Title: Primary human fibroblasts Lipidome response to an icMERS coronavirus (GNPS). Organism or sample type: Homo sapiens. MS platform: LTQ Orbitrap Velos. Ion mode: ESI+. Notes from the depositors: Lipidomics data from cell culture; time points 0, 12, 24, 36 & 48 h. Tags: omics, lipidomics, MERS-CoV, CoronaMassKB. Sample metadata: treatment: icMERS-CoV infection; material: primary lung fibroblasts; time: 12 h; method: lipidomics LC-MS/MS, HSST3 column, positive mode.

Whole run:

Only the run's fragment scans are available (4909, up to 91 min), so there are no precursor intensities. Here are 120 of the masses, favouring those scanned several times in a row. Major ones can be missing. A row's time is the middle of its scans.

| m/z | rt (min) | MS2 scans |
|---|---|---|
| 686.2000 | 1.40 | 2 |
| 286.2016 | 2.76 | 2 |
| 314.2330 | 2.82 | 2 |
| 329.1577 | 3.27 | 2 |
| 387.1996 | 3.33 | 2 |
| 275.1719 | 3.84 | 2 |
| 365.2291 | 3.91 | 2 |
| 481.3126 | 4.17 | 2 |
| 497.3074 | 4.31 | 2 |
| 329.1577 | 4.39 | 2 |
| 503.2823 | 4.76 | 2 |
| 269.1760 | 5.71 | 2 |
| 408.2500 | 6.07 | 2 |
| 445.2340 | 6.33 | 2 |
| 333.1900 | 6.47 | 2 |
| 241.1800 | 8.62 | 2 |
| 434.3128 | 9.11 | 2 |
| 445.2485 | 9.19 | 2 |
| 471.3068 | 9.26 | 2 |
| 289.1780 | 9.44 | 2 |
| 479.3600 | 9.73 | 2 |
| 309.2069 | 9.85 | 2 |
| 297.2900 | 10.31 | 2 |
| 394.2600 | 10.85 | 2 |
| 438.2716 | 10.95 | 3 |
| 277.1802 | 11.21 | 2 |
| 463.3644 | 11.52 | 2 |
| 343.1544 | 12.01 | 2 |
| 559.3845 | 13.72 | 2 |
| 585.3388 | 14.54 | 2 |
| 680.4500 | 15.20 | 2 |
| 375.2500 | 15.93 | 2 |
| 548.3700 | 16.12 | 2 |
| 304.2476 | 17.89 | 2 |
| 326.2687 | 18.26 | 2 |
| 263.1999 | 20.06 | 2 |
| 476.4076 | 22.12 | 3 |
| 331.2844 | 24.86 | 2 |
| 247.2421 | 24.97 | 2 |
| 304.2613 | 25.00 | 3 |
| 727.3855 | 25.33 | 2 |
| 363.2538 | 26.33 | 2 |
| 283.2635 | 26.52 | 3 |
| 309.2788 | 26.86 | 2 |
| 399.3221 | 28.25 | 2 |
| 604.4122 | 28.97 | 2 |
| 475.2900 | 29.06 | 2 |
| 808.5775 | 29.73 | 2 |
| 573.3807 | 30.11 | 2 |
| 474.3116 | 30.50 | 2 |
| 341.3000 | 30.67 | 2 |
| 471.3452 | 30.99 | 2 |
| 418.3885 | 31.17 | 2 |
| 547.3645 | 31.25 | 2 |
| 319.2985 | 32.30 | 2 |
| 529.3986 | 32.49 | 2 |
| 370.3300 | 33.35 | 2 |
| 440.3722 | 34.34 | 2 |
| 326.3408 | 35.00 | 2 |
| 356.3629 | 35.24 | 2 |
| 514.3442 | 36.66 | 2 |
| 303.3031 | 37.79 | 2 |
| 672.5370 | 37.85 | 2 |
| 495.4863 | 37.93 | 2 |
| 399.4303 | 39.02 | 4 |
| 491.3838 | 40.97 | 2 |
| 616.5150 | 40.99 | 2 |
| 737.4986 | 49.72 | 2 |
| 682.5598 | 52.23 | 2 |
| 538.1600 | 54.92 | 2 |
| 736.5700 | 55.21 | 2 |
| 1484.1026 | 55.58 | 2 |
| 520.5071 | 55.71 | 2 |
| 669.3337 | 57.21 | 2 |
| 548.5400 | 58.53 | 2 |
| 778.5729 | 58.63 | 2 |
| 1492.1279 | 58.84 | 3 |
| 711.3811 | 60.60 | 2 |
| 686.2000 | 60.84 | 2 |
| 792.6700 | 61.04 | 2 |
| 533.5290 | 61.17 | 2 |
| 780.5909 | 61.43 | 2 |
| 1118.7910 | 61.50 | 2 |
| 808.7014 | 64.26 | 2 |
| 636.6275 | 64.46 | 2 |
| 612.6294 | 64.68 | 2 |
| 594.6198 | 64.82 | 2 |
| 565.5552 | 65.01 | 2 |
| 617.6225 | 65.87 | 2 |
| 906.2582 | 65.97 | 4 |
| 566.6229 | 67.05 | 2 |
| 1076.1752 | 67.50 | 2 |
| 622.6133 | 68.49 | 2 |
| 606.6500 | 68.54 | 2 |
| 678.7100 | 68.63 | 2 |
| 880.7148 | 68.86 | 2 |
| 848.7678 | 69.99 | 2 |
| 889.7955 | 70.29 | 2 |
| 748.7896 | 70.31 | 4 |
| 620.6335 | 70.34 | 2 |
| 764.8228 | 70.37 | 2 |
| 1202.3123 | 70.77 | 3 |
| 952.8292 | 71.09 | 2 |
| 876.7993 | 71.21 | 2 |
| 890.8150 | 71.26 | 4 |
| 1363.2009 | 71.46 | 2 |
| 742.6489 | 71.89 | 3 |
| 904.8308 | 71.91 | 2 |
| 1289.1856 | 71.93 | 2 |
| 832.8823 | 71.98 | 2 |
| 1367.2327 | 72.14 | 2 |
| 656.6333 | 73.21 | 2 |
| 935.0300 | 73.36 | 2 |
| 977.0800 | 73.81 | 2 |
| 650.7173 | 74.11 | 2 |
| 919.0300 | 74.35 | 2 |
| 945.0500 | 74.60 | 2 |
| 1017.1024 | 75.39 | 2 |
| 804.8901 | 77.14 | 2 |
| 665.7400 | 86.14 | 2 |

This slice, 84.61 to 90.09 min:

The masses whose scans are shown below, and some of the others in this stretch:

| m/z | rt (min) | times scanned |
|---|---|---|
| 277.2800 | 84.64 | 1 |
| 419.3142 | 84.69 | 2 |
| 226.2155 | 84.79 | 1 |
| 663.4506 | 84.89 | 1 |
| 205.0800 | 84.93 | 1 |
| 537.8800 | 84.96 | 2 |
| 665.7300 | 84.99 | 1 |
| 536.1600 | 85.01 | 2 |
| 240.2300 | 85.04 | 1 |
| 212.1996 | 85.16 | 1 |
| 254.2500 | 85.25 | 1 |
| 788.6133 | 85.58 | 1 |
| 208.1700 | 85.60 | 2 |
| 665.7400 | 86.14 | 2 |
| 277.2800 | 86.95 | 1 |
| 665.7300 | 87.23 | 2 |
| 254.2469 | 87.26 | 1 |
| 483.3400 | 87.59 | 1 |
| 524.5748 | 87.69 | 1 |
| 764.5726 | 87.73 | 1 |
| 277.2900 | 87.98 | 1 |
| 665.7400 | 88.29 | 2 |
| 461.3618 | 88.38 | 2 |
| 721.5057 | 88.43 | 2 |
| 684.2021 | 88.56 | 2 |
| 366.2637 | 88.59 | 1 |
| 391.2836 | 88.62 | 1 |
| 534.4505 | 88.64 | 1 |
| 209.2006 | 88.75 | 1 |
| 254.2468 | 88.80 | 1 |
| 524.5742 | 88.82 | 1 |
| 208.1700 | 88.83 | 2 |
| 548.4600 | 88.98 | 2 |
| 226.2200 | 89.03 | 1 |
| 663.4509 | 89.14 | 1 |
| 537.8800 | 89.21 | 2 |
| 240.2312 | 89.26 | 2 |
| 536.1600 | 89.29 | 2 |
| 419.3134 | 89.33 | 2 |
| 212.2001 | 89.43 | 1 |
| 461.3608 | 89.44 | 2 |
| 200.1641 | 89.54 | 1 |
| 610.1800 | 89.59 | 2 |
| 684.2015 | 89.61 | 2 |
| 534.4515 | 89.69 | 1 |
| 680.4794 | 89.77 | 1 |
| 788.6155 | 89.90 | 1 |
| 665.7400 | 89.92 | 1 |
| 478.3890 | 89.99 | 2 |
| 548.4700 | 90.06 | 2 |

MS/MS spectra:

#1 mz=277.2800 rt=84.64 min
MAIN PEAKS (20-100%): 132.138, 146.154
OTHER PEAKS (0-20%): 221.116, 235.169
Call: No confident formula. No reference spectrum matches.

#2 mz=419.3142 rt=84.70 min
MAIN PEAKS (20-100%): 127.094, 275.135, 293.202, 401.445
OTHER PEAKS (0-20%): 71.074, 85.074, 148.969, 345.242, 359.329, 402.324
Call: Ion formula probably C26H43O4+. A better scan would help confirm this. Much of the strong signal is not assigned to this ion.

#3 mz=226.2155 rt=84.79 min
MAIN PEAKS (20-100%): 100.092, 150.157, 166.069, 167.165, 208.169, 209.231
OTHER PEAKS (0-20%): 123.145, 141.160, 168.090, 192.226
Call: Ion formula probably C14H28NO+. A better scan would help confirm this. Much of the strong signal is not assigned to this ion.

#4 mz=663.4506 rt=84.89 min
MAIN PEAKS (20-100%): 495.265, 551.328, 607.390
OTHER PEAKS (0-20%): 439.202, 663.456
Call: [M+H]+ of C42H63O4P; probably Tris(2,4-di-tert-butylphenyl)phosphate, CC(C)(C)c1ccc(OP(=O)(Oc2ccc(C(C)(C)C)cc2C(C)(C)C)Oc2ccc(C(C)(C)C)cc2C(C)(C)C)c(C(C)(C)C)c1 or a near isomer. Likely class: Organic phosphoric acids and derivatives.
Peak formulas, by exact mass:
  663.456 C42H64O4P+ precursor
  607.390 C38H56O4P+ loss of C4H8
  551.328 C34H48O4P+
  495.265 C30H40O4P+
  439.202 C26H32O4P+
Candidates for C42H63O4P [M+H]+, with the chance of each:
  Tris(2,4-di-tert-butylphenyl)phosphate, CC(C)(C)c1ccc(OP(=O)(Oc2ccc(C(C)(C)C)cc2C(C)(C)C)Oc2ccc(C(C)(C)C)cc2C(C)(C)C)c(C(C)(C)C)c1 49%
  tris(3,5-ditert-butylphenyl) phosphate, CC(C)(C)c1cc(OP(=O)(Oc2cc(C(C)(C)C)cc(C(C)(C)C)c2)Oc2cc(C(C)(C)C)cc(C(C)(C)C)c2)cc(C(C)(C)C)c1 4%
  something else 47%

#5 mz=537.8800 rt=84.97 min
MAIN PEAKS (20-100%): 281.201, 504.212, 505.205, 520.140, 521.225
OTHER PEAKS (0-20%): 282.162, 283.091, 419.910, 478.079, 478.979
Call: Likely inorganic or metal-containing ion. A better scan would help confirm this.

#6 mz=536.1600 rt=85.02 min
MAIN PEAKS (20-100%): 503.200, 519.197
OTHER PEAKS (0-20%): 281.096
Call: Likely siloxane background ion. A better scan would help confirm this.

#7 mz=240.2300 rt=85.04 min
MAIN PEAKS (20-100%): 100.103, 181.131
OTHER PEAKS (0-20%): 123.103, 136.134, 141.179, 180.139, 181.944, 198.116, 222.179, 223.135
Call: Ion formula probably C15H30NO+. A better scan would help confirm this. Much of the strong signal is not assigned to this ion.

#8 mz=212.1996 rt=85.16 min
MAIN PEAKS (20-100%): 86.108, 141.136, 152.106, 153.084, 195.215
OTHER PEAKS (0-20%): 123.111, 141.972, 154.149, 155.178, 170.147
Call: Ion formula probably C13H26NO+. A better scan would help confirm this. Much of the strong signal is not assigned to this ion.

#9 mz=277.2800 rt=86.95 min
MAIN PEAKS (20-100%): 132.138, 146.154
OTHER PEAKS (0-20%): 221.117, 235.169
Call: No confident formula. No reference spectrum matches.

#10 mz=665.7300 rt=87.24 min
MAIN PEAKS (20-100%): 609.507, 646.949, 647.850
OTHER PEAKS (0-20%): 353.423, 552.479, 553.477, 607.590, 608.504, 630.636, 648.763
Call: Likely inorganic or metal-containing ion. A better scan would help confirm this.

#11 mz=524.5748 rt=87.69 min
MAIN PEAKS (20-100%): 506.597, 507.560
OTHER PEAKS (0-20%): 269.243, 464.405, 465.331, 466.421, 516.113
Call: Ion formula probably C35H74NO+. A better scan would help confirm this.

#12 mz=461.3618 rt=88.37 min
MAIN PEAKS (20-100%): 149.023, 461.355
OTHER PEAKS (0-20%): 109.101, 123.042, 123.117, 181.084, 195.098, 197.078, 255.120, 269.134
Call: Ion formula probably C29H49O4+. A better scan would help confirm this.
Peak formulas, by exact mass:
  149.023 C8H5O3+
  123.117 C9H15+
  109.101 C8H13+
Candidates for C29H48O4 [M+H]+, with the chance of each:
  1-O-decyl 2-O-undecyl benzene-1,2-dicarboxylate, CCCCCCCCCCCOC(=O)c1ccccc1C(=O)OCCCCCCCCCC 13%
  1-O-decyl 2-O-(9-methyldecyl) benzene-1,2-dicarboxylate, CCCCCCCCCCOC(=O)c1ccccc1C(=O)OCCCCCCCCC(C)C 4%
  1-O-hexadecyl 2-O-(3-methylbutyl) benzene-1,2-dicarboxylate, CCCCCCCCCCCCCCCCOC(=O)c1ccccc1C(=O)OCCC(C)C 3%
  something else 80%

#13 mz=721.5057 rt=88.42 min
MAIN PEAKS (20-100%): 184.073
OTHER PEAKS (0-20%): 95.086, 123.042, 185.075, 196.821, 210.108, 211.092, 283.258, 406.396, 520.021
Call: By mass alone: 95.086 C7H11+. No confident formula. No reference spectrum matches.

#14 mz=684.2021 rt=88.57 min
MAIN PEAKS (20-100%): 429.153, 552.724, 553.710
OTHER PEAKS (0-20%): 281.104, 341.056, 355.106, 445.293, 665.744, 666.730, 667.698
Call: Likely siloxane background ion. A better scan would help confirm this.

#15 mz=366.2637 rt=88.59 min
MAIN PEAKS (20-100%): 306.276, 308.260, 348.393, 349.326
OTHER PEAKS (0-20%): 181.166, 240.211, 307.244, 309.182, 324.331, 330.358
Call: Ion formula probably C21H36NO4+. A better scan would help confirm this. Much of the strong signal is not assigned to this ion.

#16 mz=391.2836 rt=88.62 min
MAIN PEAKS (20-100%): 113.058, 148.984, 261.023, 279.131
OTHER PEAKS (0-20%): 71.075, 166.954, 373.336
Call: Ion formula probably C24H39O4+. A better scan would help confirm this. Much of the strong signal is not assigned to this ion.

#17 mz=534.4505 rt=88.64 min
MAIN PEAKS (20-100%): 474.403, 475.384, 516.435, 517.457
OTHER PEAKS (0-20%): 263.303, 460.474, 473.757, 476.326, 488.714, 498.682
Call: Ion formula probably C33H60NO4+. A better scan would help confirm this.

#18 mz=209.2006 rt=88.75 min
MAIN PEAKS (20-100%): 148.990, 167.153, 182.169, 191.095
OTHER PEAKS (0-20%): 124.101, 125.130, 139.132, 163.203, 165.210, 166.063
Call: The ion is C13H25N2+. A better scan would help confirm this. Much of the strong signal is not assigned to this ion.

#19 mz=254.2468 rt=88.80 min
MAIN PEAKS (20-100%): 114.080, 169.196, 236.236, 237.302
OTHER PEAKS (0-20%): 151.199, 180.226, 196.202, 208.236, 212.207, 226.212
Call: Ion formula probably C16H32NO+.

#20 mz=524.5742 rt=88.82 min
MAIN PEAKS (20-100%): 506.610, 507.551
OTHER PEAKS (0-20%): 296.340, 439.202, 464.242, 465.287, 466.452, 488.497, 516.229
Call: Likely inorganic or metal-containing ion. A better scan would help confirm this.

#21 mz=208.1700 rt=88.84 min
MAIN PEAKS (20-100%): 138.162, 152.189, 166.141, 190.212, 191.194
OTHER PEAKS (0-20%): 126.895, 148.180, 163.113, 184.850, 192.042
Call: The ion is C13H22NO+. A better scan would help confirm this.

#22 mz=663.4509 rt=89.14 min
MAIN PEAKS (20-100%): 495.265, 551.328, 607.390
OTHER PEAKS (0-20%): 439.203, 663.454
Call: [M+H]+ of C42H63O4P; probably Tris(2,4-di-tert-butylphenyl)phosphate, CC(C)(C)c1ccc(OP(=O)(Oc2ccc(C(C)(C)C)cc2C(C)(C)C)Oc2ccc(C(C)(C)C)cc2C(C)(C)C)c(C(C)(C)C)c1 or a near isomer.
Peak formulas, by exact mass:
  663.454 C42H64O4P+ precursor
  607.390 C38H56O4P+ loss of C4H8
  551.328 C34H48O4P+
  495.265 C30H40O4P+
  439.203 C26H32O4P+
Candidates for C42H63O4P [M+H]+, with the chance of each:
  Tris(2,4-di-tert-butylphenyl)phosphate, CC(C)(C)c1ccc(OP(=O)(Oc2ccc(C(C)(C)C)cc2C(C)(C)C)Oc2ccc(C(C)(C)C)cc2C(C)(C)C)c(C(C)(C)C)c1 49%
  tris(3,5-ditert-butylphenyl) phosphate, CC(C)(C)c1cc(OP(=O)(Oc2cc(C(C)(C)C)cc(C(C)(C)C)c2)Oc2cc(C(C)(C)C)cc(C(C)(C)C)c2)cc(C(C)(C)C)c1 4%
  something else 47%

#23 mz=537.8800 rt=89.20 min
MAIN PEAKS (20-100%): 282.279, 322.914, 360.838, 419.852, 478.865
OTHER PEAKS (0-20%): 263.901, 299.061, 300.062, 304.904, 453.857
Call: Likely inorganic or metal-containing ion.

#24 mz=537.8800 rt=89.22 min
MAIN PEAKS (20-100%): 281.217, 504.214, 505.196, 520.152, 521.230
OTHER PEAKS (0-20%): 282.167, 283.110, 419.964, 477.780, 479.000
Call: Likely inorganic or metal-containing ion. A better scan would help confirm this.

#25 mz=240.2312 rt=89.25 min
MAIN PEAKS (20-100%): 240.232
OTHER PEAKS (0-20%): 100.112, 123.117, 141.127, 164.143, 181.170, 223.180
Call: Ion formula probably C15H30NO+.

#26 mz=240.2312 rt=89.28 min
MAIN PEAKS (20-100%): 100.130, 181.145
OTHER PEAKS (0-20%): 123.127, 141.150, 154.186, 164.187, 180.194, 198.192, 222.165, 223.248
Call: Ion formula probably C15H30NO+. A better scan would help confirm this.

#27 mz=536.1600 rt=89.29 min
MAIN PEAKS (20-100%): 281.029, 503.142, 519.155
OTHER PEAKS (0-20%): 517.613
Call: Likely siloxane background ion. A better scan would help confirm this.

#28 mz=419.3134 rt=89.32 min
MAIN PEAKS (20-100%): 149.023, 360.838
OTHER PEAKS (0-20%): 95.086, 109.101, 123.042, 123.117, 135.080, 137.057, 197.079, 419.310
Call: Ion formula probably C26H43O4+. A better scan would help confirm this.

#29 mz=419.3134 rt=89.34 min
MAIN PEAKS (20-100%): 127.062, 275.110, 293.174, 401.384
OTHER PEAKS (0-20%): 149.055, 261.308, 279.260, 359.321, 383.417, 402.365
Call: Ion formula probably C26H43O4+. A better scan would help confirm this. Much of the strong signal is not assigned to this ion.

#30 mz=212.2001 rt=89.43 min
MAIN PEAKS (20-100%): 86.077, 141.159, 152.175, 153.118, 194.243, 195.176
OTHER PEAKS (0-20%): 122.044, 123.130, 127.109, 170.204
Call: Ion formula probably C13H26NO+. A better scan would help confirm this. Much of the strong signal is not assigned to this ion.

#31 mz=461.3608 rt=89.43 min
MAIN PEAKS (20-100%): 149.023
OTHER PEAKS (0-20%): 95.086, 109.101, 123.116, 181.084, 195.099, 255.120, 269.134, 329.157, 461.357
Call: Ion C29H49O4+, likely [M+H]+ of C29H48O4; structure open. Likely class: Benzene and substituted derivatives. A better scan would help confirm this.
Peak formulas, by exact mass:
  461.357 C29H49O4+ precursor
  181.084 C10H13O3+
  149.023 C8H5O3+
  123.116 C9H15+
  109.101 C8H13+
  95.086 C7H11+
Candidates for C29H48O4 [M+H]+, with the chance of each:
  1-O-decyl 2-O-undecyl benzene-1,2-dicarboxylate, CCCCCCCCCCCOC(=O)c1ccccc1C(=O)OCCCCCCCCCC 9%
  2-henicosoxycarbonylbenzoic acid, CCCCCCCCCCCCCCCCCCCCCOC(=O)c1ccccc1C(=O)O 5%
  something else 86%

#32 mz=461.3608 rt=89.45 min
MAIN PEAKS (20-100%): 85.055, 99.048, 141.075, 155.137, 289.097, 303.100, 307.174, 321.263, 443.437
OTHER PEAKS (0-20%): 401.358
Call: Ion formula probably C29H49O4+. A better scan would help confirm this. Much of the strong signal is not assigned to this ion.

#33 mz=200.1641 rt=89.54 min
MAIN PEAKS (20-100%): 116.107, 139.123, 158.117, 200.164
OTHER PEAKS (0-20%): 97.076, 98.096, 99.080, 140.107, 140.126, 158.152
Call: Ion C11H22NO2+, likely [M+H]+ of C11H21NO2; structure open.
Peak formulas, by exact mass:
  200.164 C11H22NO2+ precursor
  158.117 C8H16NO2+ loss of C3H6
  140.107 C8H14NO+ loss of C3H8O
  116.107 C6H14NO+ loss of C5H8O
  98.096 C6H12N+

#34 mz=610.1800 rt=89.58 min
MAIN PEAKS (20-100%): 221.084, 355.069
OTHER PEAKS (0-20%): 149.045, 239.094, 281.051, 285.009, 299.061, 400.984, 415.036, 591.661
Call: Likely siloxane background ion. A better scan would help confirm this.

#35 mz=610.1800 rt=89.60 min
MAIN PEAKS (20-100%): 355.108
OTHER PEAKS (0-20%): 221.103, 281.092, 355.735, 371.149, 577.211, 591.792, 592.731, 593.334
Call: Likely siloxane background ion. A better scan would help confirm this.

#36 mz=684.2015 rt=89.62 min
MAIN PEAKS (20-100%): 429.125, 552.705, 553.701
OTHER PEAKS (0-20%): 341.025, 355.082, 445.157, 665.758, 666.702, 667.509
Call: Likely siloxane background ion. A better scan would help confirm this.

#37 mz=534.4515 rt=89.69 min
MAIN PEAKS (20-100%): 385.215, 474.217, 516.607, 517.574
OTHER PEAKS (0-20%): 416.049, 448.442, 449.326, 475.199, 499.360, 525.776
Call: Ion formula probably C33H60NO4+. A better scan would help confirm this.

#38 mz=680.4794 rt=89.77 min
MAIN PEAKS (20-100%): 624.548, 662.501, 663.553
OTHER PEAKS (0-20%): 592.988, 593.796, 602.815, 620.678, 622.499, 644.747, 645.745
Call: Ion formula probably C42H67NO4P+. Another ion of the same compound would help confirm this. Much of the strong signal is not assigned to this ion.

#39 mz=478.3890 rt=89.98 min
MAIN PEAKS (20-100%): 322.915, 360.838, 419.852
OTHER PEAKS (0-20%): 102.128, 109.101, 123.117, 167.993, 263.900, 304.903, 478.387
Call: Ion formula probably C29H52NO4+. A better scan would help confirm this. Much of the strong signal is not assigned to this ion.

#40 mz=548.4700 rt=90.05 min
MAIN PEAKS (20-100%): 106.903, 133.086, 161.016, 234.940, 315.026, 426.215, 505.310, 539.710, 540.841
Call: Ion formula probably C34H62NO4+. A better scan would help confirm this.

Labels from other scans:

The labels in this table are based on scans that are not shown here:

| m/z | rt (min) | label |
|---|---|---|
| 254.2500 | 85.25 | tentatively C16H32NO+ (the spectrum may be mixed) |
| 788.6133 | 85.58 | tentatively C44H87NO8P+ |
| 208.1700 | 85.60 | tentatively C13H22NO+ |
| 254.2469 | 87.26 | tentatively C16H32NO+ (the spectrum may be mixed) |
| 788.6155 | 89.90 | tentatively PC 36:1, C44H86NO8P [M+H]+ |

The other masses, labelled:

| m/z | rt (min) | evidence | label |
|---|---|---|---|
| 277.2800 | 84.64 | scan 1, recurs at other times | unassigned (perhaps background, or a peak's tail) |
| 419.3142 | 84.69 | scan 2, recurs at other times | tentatively C26H43O4+ (the spectrum may be mixed) (perhaps background, or a peak's tail) |
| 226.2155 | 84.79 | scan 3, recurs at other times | tentatively C14H28NO+ (the spectrum may be mixed) (perhaps background, or a peak's tail) |
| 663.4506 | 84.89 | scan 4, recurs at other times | likely Tris(2,4-di-tert-butylphenyl)phosphate or an isomer, C42H63O4P [M+H]+, usually a lab contaminant (perhaps background, or a peak's tail) |
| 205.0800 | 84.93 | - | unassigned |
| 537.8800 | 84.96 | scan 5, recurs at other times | probably an inorganic or metal-containing ion (perhaps background, or a peak's tail) |
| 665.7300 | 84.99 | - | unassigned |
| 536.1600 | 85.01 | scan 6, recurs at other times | probably a siloxane background ion (perhaps background, or a peak's tail) |
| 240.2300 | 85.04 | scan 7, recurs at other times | tentatively C15H30NO+ (the spectrum may be mixed) (perhaps background, or a peak's tail) |
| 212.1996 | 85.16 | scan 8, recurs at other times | tentatively C13H26NO+ (the spectrum may be mixed) (perhaps background, or a peak's tail) |
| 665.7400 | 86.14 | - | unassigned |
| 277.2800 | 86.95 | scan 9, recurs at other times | unassigned (perhaps background, or a peak's tail) |
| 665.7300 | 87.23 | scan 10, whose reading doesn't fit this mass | unassigned |
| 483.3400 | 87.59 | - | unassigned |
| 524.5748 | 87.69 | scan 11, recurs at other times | tentatively C35H74NO+ (perhaps background, or a peak's tail) |
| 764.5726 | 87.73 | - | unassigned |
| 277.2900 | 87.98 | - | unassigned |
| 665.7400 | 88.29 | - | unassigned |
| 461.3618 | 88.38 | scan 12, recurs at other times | tentatively C29H49O4+ (perhaps background, or a peak's tail) |
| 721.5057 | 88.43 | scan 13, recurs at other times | unassigned (perhaps background, or a peak's tail) |
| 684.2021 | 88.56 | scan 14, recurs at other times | probably a siloxane background ion (perhaps background, or a peak's tail) |
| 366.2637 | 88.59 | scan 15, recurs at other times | tentatively C21H36NO4+ (the spectrum may be mixed) (perhaps background, or a peak's tail) |
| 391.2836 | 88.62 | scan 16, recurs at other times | tentatively C24H39O4+ (the spectrum may be mixed) (perhaps background, or a peak's tail) |
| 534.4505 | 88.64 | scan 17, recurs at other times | tentatively C33H60NO4+ (perhaps background, or a peak's tail) |
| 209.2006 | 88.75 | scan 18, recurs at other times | probably C13H25N2+ (the spectrum may be mixed) (perhaps background, or a peak's tail) |
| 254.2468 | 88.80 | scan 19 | tentatively C16H32NO+ |
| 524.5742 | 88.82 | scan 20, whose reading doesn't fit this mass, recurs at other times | unassigned (perhaps background, or a peak's tail) |
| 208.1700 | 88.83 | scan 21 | probably C13H22NO+ |
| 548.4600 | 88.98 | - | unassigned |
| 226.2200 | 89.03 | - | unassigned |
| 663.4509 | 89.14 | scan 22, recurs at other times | likely Tris(2,4-di-tert-butylphenyl)phosphate or an isomer, C42H63O4P [M+H]+, usually a lab contaminant (perhaps background, or a peak's tail) |
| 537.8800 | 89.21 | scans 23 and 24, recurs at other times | probably an inorganic or metal-containing ion (perhaps background, or a peak's tail) |
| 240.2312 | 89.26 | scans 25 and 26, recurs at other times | tentatively C15H30NO+ (perhaps background, or a peak's tail) |
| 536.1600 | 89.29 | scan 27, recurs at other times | probably a siloxane background ion (perhaps background, or a peak's tail) |
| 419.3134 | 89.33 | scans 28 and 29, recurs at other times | tentatively C26H43O4+ (perhaps background, or a peak's tail) |
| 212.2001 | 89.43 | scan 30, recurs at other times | tentatively C13H26NO+ (the spectrum may be mixed) (perhaps background, or a peak's tail) |
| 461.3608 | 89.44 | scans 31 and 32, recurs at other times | probably C29H48O4 [M+H]+ (perhaps background, or a peak's tail) |
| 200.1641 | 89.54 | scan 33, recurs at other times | probably C11H21NO2 [M+H]+ (perhaps background, or a peak's tail) |
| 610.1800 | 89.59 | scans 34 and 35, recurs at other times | probably a siloxane background ion (perhaps background, or a peak's tail) |
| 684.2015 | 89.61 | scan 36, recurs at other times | probably a siloxane background ion (perhaps background, or a peak's tail) |
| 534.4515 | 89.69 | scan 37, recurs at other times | tentatively C33H60NO4+ (perhaps background, or a peak's tail) |
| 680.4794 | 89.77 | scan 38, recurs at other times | tentatively C42H67NO4P+ (the spectrum may be mixed) (perhaps background, or a peak's tail) |
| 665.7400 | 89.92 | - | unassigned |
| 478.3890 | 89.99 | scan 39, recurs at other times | tentatively C29H52NO4+ (the spectrum may be mixed) (perhaps background, or a peak's tail) |
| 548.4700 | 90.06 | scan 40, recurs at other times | tentatively C34H62NO4+ (perhaps background, or a peak's tail) |